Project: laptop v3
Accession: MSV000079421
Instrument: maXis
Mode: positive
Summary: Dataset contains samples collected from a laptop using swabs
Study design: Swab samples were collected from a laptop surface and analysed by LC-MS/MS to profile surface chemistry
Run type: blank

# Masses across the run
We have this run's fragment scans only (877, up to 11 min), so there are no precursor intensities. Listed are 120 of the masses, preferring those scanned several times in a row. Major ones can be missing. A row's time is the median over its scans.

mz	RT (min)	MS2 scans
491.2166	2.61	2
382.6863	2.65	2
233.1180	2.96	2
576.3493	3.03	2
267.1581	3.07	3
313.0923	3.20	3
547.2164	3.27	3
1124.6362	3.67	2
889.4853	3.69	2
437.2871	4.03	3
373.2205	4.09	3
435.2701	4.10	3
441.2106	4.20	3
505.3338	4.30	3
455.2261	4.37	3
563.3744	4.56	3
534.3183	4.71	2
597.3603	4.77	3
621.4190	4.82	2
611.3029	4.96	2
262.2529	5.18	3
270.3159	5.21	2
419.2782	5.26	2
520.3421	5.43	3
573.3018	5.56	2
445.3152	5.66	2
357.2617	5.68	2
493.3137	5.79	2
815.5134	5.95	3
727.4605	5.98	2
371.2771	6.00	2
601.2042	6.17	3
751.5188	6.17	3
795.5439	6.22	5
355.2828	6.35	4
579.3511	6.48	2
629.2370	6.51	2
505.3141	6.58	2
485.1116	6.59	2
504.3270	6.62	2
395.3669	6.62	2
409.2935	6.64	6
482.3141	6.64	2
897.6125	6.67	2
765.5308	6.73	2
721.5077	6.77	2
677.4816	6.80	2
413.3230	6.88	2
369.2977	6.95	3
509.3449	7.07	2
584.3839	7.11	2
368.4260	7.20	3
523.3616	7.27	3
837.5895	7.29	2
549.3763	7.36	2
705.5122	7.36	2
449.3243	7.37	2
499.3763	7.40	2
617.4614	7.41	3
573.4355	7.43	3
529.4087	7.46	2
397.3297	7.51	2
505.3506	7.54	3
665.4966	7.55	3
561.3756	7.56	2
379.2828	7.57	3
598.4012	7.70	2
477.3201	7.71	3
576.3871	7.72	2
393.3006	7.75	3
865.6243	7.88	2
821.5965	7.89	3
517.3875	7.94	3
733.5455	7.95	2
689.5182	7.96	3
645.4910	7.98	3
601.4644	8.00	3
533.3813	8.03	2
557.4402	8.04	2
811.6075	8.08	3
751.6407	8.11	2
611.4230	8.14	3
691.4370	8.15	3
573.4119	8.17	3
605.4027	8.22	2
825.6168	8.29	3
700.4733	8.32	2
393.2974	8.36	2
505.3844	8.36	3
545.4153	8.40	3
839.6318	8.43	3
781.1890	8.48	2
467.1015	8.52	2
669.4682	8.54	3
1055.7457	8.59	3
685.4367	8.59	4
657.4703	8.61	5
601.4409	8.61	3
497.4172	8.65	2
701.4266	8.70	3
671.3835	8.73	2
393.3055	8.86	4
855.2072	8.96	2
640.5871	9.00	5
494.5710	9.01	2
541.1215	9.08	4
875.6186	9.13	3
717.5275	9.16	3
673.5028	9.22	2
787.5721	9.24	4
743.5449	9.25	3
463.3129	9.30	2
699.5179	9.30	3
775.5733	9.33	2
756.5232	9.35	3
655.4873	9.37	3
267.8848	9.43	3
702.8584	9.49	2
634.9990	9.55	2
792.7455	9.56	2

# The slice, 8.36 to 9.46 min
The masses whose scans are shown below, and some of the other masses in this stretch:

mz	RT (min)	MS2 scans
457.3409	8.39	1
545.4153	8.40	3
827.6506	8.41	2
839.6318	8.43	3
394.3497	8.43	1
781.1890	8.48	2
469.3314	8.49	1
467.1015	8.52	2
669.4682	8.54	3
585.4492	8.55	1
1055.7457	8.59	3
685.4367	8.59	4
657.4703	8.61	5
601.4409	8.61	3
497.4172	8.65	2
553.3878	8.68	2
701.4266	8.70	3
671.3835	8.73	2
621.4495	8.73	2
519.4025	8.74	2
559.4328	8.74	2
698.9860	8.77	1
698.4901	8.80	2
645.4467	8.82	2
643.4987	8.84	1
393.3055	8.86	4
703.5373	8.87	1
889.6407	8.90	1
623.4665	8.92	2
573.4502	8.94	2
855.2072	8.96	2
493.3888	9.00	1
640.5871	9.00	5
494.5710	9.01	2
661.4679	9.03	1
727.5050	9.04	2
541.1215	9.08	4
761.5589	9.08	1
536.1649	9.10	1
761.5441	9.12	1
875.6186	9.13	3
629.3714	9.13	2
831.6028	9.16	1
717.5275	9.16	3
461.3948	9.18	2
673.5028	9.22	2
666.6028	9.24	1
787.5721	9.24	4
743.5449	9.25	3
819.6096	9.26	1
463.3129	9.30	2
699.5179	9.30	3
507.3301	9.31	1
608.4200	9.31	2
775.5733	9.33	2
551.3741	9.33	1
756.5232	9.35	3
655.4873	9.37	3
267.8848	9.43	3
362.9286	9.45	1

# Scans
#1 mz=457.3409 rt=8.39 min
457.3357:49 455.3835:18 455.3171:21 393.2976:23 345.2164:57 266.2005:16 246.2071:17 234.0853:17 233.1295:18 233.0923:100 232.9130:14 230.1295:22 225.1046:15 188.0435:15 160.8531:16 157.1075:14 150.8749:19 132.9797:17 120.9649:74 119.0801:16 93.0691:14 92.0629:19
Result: [M+Na]+ of C24H51O4P; best candidate, uncertain: Tris(2-ethylhexyl)phosphate, CCCCC(CC)COP(=O)(OCC(CC)CCCC)OCC(CC)CCCC.

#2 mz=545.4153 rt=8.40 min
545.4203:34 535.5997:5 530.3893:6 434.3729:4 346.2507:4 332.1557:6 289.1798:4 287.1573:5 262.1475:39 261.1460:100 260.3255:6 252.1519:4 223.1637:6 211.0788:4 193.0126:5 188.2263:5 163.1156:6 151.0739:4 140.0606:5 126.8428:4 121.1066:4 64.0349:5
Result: Best ion formula, uncertain: C32H58NaO5+. This scan alone may not settle the call.
Fragment ions:
  151.0739: C7H12NaO2+
  261.1460: C14H22NaO3+
  289.1798: C18H25O3+
  545.4203: C32H58NaO5+ (precursor)

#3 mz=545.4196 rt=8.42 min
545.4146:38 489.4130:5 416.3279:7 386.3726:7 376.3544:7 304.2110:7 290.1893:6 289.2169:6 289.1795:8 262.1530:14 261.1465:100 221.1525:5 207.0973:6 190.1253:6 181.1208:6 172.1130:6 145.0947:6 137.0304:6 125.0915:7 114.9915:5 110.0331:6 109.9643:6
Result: Best ion formula, uncertain: C32H58NaO5+. This scan alone may not settle the call.
Fragment ions:
  181.1208: C9H18NaO2+
  261.1465: C14H22NaO3+
  289.1795: C18H25O3+
  289.2169: C19H29O2+
  545.4146: C32H58NaO5+ (precursor)

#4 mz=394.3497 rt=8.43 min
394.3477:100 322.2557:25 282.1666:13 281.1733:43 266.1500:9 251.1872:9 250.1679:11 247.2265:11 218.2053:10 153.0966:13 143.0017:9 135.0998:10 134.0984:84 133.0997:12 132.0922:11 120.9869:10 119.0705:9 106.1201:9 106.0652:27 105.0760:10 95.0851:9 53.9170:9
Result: Low-mass fragments fit 119.0705 C5H11O3+, 106.0652 C7H8N+, 95.0851 C7H11+. Formula: undetermined. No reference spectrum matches.

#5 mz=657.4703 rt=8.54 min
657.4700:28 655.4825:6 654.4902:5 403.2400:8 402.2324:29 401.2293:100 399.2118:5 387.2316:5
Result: Likely formula C38H66O7 ([M+Na]+, ion C38H66NaO7+). This scan alone may not settle the call.
Fragment ions:
  399.2118: C22H32NaO5+
  401.2293: C22H34NaO5+
  657.4700: C38H66NaO7+ (precursor)

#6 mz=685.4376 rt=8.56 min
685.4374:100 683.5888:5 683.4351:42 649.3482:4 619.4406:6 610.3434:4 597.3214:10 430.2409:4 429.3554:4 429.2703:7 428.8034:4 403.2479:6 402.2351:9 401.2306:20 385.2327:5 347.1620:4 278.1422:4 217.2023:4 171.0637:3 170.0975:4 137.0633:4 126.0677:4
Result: Best ion formula, uncertain: C42H63NaO4P+. Another ion of the same compound would help confirm this.

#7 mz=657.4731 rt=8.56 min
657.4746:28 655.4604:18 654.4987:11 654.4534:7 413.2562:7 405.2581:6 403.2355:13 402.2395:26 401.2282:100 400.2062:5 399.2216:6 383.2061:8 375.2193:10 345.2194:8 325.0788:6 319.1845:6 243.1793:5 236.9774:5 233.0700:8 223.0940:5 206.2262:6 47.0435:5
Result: Best ion formula, uncertain: C38H66NaO7+. This scan alone may not settle the call.
Fragment ions:
  223.0940: C10H16NaO4+
  401.2282: C22H34NaO5+
  402.2395: C22H35NaO5+•
  657.4746: C38H66NaO7+ (precursor)

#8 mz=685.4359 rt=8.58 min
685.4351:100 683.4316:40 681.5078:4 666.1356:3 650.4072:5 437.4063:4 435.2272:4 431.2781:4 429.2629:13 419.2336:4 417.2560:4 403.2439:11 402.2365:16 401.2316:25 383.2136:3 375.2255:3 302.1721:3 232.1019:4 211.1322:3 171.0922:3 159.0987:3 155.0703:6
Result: The ion is C42H63NaO4P+. Another ion of the same compound would help confirm this.

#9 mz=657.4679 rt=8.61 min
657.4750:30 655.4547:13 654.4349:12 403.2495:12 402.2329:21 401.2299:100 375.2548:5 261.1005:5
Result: Best ion formula, uncertain: C38H66NaO7+. This scan alone may not settle the call.
Fragment ions:
  375.2548: C23H35O4+
  401.2299: C22H34NaO5+
  403.2495: C24H35O5+
  657.4750: C38H66NaO7+ (precursor)

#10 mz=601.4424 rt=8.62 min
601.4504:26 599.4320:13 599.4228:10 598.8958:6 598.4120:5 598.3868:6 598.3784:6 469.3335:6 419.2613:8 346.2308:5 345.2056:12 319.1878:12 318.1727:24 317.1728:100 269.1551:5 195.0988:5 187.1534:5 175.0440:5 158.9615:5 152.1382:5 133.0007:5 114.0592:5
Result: Best ion formula, uncertain: C37H61O6+. This scan alone may not settle the call.
Fragment ions:
  269.1551: C18H21O2+
  317.1728: C19H25O4+
  345.2056: C21H29O4+
  469.3335: C30H45O4+
  601.4504: C37H61O6+ (precursor)

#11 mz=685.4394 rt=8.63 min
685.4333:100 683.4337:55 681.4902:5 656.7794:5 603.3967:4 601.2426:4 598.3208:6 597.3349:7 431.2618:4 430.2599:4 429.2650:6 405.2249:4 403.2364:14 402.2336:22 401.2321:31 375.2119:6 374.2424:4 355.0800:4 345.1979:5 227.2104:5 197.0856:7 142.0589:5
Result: Best ion formula, uncertain: C42H63NaO4P+. Another ion of the same compound would help confirm this.

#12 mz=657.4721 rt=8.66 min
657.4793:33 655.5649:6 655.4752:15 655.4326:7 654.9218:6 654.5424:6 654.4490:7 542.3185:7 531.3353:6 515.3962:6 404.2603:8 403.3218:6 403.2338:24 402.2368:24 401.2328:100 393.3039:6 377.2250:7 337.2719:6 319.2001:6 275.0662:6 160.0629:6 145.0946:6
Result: Best ion formula, uncertain: C38H66NaO7+. This scan alone may not settle the call.

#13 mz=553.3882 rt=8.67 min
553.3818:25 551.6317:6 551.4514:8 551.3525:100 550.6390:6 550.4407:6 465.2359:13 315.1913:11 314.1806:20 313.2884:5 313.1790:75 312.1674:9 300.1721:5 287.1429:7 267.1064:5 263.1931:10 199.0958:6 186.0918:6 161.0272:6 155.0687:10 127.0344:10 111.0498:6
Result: Best ion formula, uncertain: C33H54NaO5+. This scan alone may not settle the call.

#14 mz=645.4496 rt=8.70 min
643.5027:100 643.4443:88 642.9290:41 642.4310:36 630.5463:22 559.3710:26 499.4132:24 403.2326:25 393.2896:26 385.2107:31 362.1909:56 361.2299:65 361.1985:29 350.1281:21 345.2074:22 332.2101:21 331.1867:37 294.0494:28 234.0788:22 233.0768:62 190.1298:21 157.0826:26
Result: Formula: undetermined. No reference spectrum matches.

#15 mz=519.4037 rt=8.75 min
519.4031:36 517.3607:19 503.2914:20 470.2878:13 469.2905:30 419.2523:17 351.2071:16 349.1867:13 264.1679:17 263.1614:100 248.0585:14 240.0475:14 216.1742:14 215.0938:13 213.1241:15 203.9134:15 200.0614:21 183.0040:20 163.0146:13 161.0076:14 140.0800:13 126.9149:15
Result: Best ion formula, uncertain: C32H55O5+. This scan alone may not settle the call. Some main peaks are unassigned, so the spectrum may be mixed.

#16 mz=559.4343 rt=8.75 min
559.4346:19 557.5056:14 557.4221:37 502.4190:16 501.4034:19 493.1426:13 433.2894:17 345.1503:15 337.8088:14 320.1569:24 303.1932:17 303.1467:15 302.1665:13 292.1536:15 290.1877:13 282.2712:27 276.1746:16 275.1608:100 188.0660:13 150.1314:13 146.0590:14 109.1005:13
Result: Best ion formula, uncertain: C35H59O5+. This scan alone may not settle the call. Some main peaks are unassigned, so the spectrum may be mixed.

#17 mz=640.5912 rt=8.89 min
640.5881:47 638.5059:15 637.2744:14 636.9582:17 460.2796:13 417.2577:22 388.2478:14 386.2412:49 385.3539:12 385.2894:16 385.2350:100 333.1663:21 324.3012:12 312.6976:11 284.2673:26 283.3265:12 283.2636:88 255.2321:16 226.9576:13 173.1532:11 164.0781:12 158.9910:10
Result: Best ion formula, uncertain: C39H78NO5+. This scan alone may not settle the call.

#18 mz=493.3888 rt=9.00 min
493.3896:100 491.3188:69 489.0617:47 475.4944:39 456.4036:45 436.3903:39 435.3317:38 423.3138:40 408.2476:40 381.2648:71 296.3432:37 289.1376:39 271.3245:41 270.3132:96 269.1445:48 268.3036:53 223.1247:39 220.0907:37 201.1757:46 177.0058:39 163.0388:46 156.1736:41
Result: Best ion formula, uncertain: C30H53O5+. Some main peaks are unassigned, so the spectrum may be mixed.

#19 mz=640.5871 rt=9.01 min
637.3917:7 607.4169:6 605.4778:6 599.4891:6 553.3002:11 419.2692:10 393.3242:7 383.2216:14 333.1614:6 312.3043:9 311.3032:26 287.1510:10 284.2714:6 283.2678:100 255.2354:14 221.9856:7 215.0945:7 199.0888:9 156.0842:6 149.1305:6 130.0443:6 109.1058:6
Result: Best ion formula, uncertain: C39H78NO5+.

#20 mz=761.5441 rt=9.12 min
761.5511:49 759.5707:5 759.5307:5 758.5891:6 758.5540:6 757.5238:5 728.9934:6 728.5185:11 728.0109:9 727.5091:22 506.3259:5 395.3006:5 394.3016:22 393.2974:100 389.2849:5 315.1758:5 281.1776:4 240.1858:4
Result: Best ion formula, uncertain: C40H78N2O9P+.
Fragment ions:
  389.2849: C28H37O+
  506.3259: C25H49NO7P+
  761.5511: C40H78N2O9P+ (precursor)

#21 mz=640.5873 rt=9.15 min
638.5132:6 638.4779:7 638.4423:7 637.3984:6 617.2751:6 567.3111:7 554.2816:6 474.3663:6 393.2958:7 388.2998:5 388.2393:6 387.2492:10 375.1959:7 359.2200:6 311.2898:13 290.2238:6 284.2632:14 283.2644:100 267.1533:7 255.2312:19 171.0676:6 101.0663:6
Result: Best ion formula, uncertain: C39H78NO5+.
Fragment ions:
  255.2312: C16H31O2+
  283.2644: C18H35O2+

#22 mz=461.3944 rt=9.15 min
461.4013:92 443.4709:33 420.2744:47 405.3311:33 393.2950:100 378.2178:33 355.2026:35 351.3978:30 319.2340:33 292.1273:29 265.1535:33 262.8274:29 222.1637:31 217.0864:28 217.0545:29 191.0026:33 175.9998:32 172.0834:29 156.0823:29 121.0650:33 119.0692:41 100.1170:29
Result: Mass differences fit C4H8 to 405.3311. Low-mass fragments fit 121.0650 C8H9O+, 119.0692 C5H11O3+. Formula: undetermined. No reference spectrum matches.

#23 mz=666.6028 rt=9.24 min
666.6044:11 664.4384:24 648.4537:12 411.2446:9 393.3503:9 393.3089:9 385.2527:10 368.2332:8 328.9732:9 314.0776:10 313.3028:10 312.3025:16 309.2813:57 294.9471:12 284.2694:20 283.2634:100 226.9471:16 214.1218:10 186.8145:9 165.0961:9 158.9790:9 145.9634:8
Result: Best ion formula, uncertain: C41H80NO5+.

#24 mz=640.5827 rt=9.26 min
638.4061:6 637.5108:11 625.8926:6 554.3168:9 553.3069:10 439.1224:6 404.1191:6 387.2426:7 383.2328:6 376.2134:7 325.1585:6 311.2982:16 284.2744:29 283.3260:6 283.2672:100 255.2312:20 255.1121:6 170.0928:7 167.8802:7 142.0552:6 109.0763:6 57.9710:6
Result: Best ion formula, uncertain: C39H78NO5+. This scan alone may not settle the call. Some main peaks are unassigned, so the spectrum may be mixed.

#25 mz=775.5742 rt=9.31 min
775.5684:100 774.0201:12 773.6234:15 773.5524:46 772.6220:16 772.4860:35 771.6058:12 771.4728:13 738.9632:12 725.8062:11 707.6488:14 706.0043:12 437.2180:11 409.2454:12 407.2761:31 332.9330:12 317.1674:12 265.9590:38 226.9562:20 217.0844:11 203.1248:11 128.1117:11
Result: Best ion formula, uncertain: C44H80NaO9+. Another ion of the same compound would help confirm this.

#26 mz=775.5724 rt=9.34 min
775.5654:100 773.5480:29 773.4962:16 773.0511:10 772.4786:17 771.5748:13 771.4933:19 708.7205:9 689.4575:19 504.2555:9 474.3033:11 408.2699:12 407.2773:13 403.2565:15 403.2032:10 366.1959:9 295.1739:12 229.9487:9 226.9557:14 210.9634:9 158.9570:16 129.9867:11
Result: Best ion formula, uncertain: C44H80NaO9+. Another ion of the same compound would help confirm this.

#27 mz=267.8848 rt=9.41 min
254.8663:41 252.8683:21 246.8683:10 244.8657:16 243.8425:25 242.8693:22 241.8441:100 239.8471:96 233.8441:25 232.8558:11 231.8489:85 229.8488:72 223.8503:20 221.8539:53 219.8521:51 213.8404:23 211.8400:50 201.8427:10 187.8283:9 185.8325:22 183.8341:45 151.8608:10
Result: Likely inorganic or metal-containing ion.

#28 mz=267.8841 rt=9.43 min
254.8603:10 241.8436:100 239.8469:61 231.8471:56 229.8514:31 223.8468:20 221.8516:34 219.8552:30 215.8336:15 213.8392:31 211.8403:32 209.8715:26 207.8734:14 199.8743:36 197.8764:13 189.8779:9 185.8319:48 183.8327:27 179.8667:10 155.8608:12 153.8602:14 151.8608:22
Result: Likely inorganic or metal-containing ion.

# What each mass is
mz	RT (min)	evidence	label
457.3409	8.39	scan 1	tentatively Tris(2-ethylhexyl)phosphate, C24H51O4P [M+Na]+, usually a lab contaminant
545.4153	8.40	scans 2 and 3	tentatively C32H58NaO5+
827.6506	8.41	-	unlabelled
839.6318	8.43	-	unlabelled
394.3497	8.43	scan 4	unlabelled
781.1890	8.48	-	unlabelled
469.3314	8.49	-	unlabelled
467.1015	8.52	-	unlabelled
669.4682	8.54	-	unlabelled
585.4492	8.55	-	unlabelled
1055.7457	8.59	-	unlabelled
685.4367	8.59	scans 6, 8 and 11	tentatively C42H63NaO4P+
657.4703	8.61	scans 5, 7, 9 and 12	probably C38H66O7 [M+Na]+
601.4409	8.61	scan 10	tentatively C37H61O6+
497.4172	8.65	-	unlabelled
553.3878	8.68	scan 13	tentatively C33H54NaO5+
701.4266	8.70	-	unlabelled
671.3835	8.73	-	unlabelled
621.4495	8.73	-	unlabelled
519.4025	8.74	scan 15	tentatively C32H55O5+ (the spectrum may be mixed)
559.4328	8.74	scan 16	tentatively C35H59O5+ (the spectrum may be mixed)
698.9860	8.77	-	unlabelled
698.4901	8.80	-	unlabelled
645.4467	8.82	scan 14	unlabelled
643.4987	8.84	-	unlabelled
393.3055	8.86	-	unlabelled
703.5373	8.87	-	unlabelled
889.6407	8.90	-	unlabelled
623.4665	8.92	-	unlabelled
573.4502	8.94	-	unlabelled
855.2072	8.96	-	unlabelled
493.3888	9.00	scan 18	tentatively C30H53O5+ (the spectrum may be mixed)
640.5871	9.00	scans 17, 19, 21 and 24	tentatively C39H78NO5+
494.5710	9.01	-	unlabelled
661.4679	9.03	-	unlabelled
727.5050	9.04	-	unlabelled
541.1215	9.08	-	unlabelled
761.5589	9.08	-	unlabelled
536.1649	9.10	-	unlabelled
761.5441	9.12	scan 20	tentatively C40H78N2O9P+
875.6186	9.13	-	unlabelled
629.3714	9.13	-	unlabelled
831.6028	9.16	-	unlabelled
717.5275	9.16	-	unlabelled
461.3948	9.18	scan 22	unlabelled
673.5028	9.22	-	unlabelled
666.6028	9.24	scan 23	tentatively C41H80NO5+
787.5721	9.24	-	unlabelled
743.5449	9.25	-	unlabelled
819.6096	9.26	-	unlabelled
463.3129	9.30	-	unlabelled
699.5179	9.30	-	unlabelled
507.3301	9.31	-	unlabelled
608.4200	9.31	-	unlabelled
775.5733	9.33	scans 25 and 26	tentatively C44H80NaO9+
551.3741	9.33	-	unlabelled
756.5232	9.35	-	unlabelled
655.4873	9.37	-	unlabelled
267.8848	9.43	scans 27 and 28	probably an inorganic or metal-containing ion
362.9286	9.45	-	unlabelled